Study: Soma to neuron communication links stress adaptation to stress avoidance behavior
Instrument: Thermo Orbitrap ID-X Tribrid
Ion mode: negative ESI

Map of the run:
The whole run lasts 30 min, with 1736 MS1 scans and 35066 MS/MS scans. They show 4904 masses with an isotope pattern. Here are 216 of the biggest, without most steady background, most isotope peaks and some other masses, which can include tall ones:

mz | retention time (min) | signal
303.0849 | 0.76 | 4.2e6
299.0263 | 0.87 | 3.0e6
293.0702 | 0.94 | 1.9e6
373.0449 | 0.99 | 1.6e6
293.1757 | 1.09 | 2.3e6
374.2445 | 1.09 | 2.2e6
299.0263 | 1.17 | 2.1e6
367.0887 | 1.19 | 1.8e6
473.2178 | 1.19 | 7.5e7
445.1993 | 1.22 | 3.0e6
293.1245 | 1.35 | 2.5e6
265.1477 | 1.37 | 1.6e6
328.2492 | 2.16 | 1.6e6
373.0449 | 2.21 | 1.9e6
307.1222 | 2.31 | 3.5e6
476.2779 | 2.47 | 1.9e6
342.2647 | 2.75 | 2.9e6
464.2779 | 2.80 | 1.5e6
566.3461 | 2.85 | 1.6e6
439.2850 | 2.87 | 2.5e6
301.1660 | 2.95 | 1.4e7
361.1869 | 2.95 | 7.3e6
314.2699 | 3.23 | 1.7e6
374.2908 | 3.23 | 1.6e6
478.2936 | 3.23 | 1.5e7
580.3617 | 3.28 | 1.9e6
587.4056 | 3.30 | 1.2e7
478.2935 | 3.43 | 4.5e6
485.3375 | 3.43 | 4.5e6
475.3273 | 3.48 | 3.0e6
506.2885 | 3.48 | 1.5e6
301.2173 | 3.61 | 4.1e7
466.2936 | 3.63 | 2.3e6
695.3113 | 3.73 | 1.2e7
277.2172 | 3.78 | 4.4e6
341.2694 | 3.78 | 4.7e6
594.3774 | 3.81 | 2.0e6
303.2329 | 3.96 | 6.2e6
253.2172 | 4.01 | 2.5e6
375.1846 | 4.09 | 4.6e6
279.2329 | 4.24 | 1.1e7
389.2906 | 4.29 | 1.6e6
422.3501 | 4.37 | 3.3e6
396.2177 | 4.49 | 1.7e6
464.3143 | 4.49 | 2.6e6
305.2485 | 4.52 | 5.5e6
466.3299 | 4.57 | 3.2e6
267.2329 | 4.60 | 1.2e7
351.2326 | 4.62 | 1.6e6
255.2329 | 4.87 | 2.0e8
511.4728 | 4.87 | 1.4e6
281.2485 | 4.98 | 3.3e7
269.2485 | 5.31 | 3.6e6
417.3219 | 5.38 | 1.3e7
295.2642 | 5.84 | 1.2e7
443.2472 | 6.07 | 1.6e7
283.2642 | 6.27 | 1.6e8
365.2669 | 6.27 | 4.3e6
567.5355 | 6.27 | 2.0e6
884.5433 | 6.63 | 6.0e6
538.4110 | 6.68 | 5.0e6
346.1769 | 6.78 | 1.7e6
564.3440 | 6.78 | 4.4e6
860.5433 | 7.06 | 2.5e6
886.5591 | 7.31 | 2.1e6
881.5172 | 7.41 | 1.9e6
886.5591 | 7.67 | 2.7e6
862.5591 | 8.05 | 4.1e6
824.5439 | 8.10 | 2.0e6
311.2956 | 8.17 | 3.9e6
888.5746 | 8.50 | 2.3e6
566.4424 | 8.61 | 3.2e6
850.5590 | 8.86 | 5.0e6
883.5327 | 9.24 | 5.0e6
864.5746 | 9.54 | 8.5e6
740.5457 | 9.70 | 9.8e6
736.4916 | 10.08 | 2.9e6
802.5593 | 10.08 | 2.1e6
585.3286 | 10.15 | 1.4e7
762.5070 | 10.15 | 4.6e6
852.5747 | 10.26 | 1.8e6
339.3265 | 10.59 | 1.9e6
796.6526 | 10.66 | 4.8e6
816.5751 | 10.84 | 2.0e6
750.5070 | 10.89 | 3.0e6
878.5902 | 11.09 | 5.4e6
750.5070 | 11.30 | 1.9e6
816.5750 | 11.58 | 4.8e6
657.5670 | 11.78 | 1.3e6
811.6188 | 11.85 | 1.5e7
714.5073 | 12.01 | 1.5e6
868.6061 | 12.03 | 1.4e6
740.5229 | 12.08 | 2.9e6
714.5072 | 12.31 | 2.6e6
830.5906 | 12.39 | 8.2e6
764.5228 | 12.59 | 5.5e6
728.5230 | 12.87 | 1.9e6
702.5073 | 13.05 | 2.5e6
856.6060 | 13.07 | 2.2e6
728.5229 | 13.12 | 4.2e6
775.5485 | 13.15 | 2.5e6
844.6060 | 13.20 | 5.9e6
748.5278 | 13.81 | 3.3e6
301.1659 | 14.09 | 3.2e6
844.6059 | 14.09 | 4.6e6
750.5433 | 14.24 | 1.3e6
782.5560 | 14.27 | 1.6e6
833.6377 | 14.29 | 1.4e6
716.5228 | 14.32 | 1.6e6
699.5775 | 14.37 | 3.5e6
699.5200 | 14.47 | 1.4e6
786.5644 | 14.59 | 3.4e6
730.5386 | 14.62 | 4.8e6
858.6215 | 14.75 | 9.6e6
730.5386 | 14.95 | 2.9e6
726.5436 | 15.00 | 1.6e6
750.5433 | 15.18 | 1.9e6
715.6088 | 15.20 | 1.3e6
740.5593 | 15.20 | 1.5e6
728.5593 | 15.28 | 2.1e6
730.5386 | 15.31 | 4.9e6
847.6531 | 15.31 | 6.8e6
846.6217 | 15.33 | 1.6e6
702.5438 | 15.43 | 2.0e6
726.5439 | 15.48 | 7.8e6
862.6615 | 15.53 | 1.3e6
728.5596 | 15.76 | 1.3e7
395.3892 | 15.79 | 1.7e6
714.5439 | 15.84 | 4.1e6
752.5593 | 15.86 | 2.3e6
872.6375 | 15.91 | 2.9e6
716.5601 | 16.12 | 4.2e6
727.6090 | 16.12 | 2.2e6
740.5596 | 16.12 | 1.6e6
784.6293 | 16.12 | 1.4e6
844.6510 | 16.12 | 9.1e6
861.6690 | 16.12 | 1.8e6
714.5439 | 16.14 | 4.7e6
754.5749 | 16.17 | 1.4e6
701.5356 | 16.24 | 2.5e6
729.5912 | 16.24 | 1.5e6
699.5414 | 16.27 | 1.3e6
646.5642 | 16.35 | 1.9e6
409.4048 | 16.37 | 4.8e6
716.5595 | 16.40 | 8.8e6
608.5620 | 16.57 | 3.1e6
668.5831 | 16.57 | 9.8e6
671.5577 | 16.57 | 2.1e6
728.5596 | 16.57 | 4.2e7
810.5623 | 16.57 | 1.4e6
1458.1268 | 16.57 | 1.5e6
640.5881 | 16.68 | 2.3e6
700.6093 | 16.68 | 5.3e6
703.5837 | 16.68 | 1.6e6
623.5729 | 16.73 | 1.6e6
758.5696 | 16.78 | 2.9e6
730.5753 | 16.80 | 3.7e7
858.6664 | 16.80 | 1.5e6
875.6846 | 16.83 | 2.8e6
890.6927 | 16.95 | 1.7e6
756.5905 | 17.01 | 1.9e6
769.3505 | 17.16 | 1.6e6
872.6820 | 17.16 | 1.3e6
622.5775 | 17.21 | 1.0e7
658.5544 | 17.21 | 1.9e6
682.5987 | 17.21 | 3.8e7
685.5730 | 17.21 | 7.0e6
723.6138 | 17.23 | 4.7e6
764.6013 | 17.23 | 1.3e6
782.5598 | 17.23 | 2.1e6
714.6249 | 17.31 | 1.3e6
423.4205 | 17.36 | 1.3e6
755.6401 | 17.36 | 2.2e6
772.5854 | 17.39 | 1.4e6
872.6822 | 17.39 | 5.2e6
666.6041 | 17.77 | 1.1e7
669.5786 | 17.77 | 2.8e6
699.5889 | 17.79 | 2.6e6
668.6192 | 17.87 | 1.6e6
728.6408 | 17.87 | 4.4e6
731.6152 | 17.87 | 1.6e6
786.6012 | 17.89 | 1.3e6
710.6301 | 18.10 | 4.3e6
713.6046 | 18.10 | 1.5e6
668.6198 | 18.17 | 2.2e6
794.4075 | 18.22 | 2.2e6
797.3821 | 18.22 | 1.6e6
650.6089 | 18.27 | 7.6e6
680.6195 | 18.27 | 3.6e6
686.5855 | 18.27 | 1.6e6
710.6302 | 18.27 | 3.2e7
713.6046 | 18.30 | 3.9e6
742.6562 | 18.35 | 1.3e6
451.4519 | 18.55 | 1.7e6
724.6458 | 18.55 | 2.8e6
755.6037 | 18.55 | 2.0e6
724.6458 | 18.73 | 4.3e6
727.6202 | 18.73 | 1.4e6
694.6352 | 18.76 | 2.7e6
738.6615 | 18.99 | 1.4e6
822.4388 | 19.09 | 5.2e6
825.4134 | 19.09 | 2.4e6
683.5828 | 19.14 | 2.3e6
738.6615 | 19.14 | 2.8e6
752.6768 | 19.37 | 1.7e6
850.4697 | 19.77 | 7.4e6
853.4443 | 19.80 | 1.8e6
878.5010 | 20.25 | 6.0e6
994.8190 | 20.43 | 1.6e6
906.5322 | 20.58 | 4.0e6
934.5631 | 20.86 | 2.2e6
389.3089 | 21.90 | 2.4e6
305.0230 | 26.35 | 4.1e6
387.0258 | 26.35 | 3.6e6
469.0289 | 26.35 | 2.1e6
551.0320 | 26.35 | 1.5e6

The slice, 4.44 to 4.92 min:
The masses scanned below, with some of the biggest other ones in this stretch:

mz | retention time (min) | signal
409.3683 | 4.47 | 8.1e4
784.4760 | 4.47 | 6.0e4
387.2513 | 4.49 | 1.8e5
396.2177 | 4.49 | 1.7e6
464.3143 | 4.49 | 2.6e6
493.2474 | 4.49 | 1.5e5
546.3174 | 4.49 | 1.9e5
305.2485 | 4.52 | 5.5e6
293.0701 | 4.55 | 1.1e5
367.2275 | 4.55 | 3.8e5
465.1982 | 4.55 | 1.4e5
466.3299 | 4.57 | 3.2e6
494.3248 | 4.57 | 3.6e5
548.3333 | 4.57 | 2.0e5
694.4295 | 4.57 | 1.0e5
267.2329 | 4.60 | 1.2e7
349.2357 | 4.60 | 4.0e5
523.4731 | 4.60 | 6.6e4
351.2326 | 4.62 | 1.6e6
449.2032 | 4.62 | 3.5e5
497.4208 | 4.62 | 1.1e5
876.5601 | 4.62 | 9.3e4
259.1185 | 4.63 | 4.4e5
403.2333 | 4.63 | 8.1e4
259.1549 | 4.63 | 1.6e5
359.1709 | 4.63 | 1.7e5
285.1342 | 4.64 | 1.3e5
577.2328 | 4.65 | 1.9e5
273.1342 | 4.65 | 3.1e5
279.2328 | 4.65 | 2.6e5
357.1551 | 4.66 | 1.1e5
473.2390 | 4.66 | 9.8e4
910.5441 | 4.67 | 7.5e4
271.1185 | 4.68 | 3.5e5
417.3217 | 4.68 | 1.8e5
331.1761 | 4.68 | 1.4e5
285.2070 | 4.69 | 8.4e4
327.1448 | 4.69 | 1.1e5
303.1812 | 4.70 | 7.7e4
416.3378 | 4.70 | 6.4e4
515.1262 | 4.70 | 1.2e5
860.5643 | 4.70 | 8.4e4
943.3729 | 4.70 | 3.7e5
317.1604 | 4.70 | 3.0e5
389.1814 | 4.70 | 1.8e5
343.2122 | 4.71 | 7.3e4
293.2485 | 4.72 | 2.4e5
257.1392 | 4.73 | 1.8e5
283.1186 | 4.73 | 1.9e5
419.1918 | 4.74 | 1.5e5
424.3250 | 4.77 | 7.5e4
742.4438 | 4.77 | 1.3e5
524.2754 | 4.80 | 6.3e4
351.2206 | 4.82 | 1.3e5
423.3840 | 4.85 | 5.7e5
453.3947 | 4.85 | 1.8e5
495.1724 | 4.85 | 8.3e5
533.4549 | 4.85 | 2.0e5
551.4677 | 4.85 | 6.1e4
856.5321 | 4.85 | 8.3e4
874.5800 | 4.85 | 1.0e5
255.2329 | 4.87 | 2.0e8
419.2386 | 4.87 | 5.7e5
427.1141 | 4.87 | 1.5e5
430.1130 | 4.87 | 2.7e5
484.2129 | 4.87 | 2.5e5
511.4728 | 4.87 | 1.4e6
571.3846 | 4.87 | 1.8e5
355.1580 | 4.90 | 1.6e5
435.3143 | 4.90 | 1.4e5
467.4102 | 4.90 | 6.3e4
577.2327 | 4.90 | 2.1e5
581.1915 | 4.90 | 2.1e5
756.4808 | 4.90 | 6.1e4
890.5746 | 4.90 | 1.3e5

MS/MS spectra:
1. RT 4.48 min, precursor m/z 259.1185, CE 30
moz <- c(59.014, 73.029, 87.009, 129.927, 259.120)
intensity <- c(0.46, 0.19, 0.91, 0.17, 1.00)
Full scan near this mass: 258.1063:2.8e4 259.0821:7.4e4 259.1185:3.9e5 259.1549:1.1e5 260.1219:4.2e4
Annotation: Fragments: 87.009 C3H3O3-, 59.014 C2H3O2-. The ion is C12H19O6-. (p = 0.99)

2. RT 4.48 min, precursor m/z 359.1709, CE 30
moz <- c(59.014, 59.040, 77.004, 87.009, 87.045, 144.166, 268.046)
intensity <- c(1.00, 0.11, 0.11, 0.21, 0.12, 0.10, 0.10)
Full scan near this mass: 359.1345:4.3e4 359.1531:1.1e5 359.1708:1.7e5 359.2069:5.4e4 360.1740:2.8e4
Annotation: Assigned product ions: 87.009 C3H3O3-, 59.014 C2H3O2-. The ion is C17H27O8-. (p = 0.97)

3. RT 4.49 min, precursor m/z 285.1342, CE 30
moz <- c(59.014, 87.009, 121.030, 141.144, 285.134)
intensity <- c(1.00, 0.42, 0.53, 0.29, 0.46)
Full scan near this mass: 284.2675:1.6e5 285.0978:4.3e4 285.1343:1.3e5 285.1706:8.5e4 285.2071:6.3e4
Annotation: Fragments: 121.030 C7H5O2-, 87.009 C3H3O3-, 59.014 C2H3O2-. The ion is C14H21O6-. (p = 0.91)

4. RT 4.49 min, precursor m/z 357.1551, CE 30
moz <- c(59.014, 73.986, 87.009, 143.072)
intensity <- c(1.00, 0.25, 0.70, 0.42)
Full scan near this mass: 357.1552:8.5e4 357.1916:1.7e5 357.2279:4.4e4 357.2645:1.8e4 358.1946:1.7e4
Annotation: Fragment formulas: 143.072 C7H11O3-, 87.009 C3H3O3-, 59.014 C2H3O2-. The ion is C17H25O8-. (p = 0.92)

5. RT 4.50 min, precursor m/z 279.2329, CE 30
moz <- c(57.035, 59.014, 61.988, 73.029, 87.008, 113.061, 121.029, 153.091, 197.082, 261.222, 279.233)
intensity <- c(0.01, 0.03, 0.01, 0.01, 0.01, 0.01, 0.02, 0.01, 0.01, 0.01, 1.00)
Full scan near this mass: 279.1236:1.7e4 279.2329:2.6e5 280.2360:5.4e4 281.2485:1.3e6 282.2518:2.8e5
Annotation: Fragment formulas: 73.029 C3H5O2-, 59.014 C2H3O2-. The ion is C18H31O2-. (p = 0.98)

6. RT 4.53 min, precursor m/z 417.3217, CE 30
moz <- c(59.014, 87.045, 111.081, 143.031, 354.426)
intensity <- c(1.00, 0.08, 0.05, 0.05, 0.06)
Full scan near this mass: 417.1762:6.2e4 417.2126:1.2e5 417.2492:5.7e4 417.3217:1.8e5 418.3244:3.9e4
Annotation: Peaks explained: 87.045 C4H7O2-, 59.014 C2H3O2-. The ion is C23H45O6-. (p = 0.98)

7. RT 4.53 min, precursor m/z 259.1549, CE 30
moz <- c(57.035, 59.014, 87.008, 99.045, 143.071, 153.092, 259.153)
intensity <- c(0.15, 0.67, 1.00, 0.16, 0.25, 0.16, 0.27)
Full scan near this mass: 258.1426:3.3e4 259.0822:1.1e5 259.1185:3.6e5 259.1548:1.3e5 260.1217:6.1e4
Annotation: Assigned ions: 153.092 C9H13O2-, 143.071 C7H11O3-, 87.008 C3H3O3-, 59.014 C2H3O2-. The ion is C13H23O5-. (p = 0.99)

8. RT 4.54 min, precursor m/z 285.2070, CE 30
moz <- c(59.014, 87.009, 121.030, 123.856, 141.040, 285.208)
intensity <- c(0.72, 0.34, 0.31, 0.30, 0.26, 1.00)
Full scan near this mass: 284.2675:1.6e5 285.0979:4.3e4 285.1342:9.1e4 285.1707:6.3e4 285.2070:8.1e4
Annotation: Peaks explained: 121.030 C7H5O2-, 87.009 C3H3O3-, 59.014 C2H3O2-. The ion is C16H29O4-. (p = 0.99)

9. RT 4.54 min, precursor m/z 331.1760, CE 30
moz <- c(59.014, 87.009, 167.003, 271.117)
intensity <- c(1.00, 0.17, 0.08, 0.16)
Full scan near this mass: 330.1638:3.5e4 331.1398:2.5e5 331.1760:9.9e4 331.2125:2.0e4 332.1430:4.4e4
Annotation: Peaks explained: 87.009 C3H3O3-, 59.014 C2H3O2-. The ion is C16H27O7-. (p = 0.98)

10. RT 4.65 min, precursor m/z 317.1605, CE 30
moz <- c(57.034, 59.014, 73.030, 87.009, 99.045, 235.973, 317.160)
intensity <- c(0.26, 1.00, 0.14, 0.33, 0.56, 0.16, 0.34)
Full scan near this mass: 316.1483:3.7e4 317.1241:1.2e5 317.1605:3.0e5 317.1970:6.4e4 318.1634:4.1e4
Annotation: The ion is C15H25O7-. (p = 0.92)

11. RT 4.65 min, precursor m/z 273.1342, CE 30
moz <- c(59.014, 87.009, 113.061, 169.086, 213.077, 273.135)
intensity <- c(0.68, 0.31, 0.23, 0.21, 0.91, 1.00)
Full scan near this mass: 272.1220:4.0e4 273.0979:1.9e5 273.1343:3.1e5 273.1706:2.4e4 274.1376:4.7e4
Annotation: Fragments: 213.077 C10H13O5-, 113.061 C6H9O2-, 87.009 C3H3O3-, 59.014 C2H3O2-. The ion is C13H21O6-. (p = 0.99)

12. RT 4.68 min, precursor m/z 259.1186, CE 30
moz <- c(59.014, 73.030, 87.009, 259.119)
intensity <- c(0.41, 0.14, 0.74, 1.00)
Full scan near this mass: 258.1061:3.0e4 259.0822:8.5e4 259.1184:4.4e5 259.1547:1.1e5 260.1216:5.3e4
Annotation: Peaks explained: 87.009 C3H3O3-, 73.030 C3H5O2-, 59.014 C2H3O2-. The ion is C12H19O6-. (p = 0.99)

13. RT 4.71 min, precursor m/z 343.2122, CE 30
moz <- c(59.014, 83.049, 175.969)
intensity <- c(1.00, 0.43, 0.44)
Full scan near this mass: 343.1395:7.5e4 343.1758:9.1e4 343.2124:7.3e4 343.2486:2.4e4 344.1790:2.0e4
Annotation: The ion is C18H31O6-. (p = 0.93)

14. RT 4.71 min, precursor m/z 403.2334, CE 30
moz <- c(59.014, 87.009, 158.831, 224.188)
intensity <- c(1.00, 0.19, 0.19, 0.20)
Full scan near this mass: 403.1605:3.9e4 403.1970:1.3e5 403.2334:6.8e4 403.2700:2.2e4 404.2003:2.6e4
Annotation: Peaks explained: 87.009 C3H3O3-, 59.014 C2H3O2-. The ion is C20H35O8-. (p = 0.92)

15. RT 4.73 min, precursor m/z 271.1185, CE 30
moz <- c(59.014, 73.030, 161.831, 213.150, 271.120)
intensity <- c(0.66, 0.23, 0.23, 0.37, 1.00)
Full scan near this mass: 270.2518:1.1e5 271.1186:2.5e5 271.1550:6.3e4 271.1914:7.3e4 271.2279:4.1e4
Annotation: Peaks explained: 73.030 C3H5O2-, 59.014 C2H3O2-. The ion is C13H19O6-. (p = 0.92)

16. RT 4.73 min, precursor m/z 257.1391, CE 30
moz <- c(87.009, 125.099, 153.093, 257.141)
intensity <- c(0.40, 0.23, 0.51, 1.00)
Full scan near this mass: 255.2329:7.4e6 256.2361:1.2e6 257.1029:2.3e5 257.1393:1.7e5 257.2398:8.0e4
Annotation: Fragments: 153.093 C9H13O2-, 87.009 C3H3O3-. The ion is C13H21O5-. (p = 0.98)

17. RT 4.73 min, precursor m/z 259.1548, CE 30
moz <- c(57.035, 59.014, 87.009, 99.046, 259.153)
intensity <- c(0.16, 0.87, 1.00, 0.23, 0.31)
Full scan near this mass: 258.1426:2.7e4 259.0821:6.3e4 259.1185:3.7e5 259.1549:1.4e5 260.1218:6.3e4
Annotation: Fragment formulas: 99.046 C5H7O2-, 87.009 C3H3O3-, 59.014 C2H3O2-, 57.035 C3H5O-. The ion is C13H23O5-. (p = 1.00)

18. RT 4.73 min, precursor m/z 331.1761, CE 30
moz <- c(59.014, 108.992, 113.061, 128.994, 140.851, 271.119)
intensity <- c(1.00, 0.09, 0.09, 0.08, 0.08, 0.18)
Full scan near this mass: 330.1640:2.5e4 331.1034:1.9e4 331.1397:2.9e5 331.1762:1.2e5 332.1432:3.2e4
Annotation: Assigned ions: 271.119 C13H19O6-, 113.061 C6H9O2-, 59.014 C2H3O2-. The ion is C16H27O7-. (p = 0.98)

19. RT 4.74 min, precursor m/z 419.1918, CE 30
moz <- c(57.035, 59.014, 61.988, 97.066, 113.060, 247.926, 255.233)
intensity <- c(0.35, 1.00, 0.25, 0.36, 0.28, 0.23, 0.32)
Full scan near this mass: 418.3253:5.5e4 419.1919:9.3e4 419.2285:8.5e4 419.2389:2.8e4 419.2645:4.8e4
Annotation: Peaks explained: 97.066 C6H9O-, 59.014 C2H3O2-, 57.035 C3H5O-. The ion is C19H31O10-. (p = 0.97)

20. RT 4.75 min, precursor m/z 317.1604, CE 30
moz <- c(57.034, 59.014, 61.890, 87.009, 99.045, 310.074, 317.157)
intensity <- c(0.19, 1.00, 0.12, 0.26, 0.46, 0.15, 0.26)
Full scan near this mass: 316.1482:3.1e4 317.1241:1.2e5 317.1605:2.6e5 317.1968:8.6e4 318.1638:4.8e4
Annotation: Fragments: 99.045 C5H7O2-, 87.009 C3H3O3-, 59.014 C2H3O2-, 57.034 C3H5O-. The ion is C15H25O7-. (p = 0.92)

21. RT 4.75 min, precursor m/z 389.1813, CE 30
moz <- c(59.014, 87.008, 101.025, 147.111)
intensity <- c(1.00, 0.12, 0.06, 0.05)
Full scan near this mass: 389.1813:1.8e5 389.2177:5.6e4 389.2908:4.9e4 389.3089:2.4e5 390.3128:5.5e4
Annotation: Assigned product ions: 101.025 C4H5O3-, 87.008 C3H3O3-, 59.014 C2H3O2-. The ion is C18H29O9-. (p = 0.98)

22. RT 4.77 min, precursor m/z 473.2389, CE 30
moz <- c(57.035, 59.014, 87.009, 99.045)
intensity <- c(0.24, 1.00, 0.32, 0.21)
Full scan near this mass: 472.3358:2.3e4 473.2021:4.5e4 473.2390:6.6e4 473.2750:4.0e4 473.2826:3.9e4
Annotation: Fragments: 99.045 C5H7O2-, 87.009 C3H3O3-, 59.014 C2H3O2-, 57.035 C3H5O-. The ion is C23H37O10-. (p = 0.92)

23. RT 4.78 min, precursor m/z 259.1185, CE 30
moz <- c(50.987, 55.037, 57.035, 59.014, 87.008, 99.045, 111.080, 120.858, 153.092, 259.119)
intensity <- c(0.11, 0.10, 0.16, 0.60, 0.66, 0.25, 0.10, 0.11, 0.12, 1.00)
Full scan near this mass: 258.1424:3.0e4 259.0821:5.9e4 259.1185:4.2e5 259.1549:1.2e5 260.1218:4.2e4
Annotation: Fragments: 99.045 C5H7O2-, 87.008 C3H3O3-, 59.014 C2H3O2-. The ion is C12H19O6-. (p = 1.00)

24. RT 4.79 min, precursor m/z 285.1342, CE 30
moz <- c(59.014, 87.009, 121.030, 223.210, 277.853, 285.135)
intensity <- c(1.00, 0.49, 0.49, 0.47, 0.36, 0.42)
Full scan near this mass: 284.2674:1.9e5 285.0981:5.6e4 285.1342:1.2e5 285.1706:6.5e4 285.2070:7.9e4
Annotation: Assigned product ions: 121.030 C7H5O2-, 87.009 C3H3O3-, 59.014 C2H3O2-. The ion is C14H21O6-. (p = 0.97)

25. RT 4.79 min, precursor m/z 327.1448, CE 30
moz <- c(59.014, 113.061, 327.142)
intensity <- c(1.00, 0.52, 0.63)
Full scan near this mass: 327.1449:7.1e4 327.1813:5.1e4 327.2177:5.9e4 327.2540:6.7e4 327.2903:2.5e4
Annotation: The ion is C16H23O7-. This ion alone may not settle the call. (p = 0.93)

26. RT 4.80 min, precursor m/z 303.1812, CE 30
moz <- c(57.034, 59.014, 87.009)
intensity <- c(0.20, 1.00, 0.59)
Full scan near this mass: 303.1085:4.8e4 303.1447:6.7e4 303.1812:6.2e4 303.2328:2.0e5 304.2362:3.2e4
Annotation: Fragment formulas: 87.009 C3H3O3-, 59.014 C2H3O2-, 57.034 C3H5O-. The ion is C15H27O6-. (p = 0.98)

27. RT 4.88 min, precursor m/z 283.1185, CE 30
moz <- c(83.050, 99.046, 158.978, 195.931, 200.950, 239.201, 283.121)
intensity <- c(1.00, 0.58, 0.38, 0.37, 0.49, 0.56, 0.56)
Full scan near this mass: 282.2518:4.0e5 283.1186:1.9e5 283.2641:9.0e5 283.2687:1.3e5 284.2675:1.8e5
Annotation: The ion is C14H19O6-. A better scan would help confirm this. The spectrum may be mixed.

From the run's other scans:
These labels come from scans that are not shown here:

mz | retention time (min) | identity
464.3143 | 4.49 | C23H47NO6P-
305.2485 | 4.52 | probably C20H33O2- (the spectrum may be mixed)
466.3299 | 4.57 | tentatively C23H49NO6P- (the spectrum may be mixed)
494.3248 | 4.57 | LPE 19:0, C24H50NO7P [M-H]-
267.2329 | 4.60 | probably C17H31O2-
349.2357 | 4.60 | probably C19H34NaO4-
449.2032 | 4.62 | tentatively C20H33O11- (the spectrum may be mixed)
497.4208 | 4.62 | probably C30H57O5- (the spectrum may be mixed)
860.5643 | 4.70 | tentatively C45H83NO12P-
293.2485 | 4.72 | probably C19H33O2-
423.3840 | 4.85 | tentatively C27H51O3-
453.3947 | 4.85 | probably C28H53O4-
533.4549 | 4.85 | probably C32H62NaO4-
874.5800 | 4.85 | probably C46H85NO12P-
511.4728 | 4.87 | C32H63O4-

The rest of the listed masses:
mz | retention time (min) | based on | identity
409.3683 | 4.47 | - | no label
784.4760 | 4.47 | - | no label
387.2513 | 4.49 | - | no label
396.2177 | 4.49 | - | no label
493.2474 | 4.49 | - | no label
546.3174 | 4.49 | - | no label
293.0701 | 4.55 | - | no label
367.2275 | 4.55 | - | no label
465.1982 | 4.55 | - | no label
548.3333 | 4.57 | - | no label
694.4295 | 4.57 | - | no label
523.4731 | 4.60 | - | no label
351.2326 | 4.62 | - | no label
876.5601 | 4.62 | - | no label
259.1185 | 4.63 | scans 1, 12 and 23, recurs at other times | C12H19O6- (perhaps background, or a peak's tail)
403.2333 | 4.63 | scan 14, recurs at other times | C20H35O8- (perhaps background, or a peak's tail)
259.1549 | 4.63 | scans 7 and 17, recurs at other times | C13H23O5- (perhaps background, or a peak's tail)
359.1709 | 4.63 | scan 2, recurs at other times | C17H27O8- (perhaps background, or a peak's tail)
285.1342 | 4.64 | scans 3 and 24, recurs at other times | C14H21O6- (perhaps background, or a peak's tail)
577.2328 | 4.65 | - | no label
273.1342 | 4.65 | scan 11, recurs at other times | C13H21O6- (perhaps background, or a peak's tail)
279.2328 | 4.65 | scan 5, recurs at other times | C18H31O2- (perhaps background, or a peak's tail)
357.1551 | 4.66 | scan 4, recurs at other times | C17H25O8- (perhaps background, or a peak's tail)
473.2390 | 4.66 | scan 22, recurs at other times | C23H37O10- (perhaps background, or a peak's tail)
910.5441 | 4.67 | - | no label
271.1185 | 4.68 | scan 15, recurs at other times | C13H19O6- (perhaps background, or a peak's tail)
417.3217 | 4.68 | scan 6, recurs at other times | C23H45O6- (perhaps background, or a peak's tail)
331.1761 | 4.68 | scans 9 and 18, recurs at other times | C16H27O7- (perhaps background, or a peak's tail)
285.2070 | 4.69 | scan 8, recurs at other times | C16H29O4- (perhaps background, or a peak's tail)
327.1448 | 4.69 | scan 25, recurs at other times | probably C16H23O7- (perhaps background, or a peak's tail)
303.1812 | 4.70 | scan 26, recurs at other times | C15H27O6- (perhaps background, or a peak's tail)
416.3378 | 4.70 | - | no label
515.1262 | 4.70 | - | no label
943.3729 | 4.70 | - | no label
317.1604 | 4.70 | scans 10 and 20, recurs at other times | C15H25O7- (perhaps background, or a peak's tail)
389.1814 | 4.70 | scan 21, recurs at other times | C18H29O9- (perhaps background, or a peak's tail)
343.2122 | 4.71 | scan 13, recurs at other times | C18H31O6- (perhaps background, or a peak's tail)
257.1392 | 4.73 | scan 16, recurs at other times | C13H21O5- (perhaps background, or a peak's tail)
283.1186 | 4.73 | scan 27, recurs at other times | probably C14H19O6- (the spectrum may be mixed) (perhaps background, or a peak's tail)
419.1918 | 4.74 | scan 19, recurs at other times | C19H31O10- (perhaps background, or a peak's tail)
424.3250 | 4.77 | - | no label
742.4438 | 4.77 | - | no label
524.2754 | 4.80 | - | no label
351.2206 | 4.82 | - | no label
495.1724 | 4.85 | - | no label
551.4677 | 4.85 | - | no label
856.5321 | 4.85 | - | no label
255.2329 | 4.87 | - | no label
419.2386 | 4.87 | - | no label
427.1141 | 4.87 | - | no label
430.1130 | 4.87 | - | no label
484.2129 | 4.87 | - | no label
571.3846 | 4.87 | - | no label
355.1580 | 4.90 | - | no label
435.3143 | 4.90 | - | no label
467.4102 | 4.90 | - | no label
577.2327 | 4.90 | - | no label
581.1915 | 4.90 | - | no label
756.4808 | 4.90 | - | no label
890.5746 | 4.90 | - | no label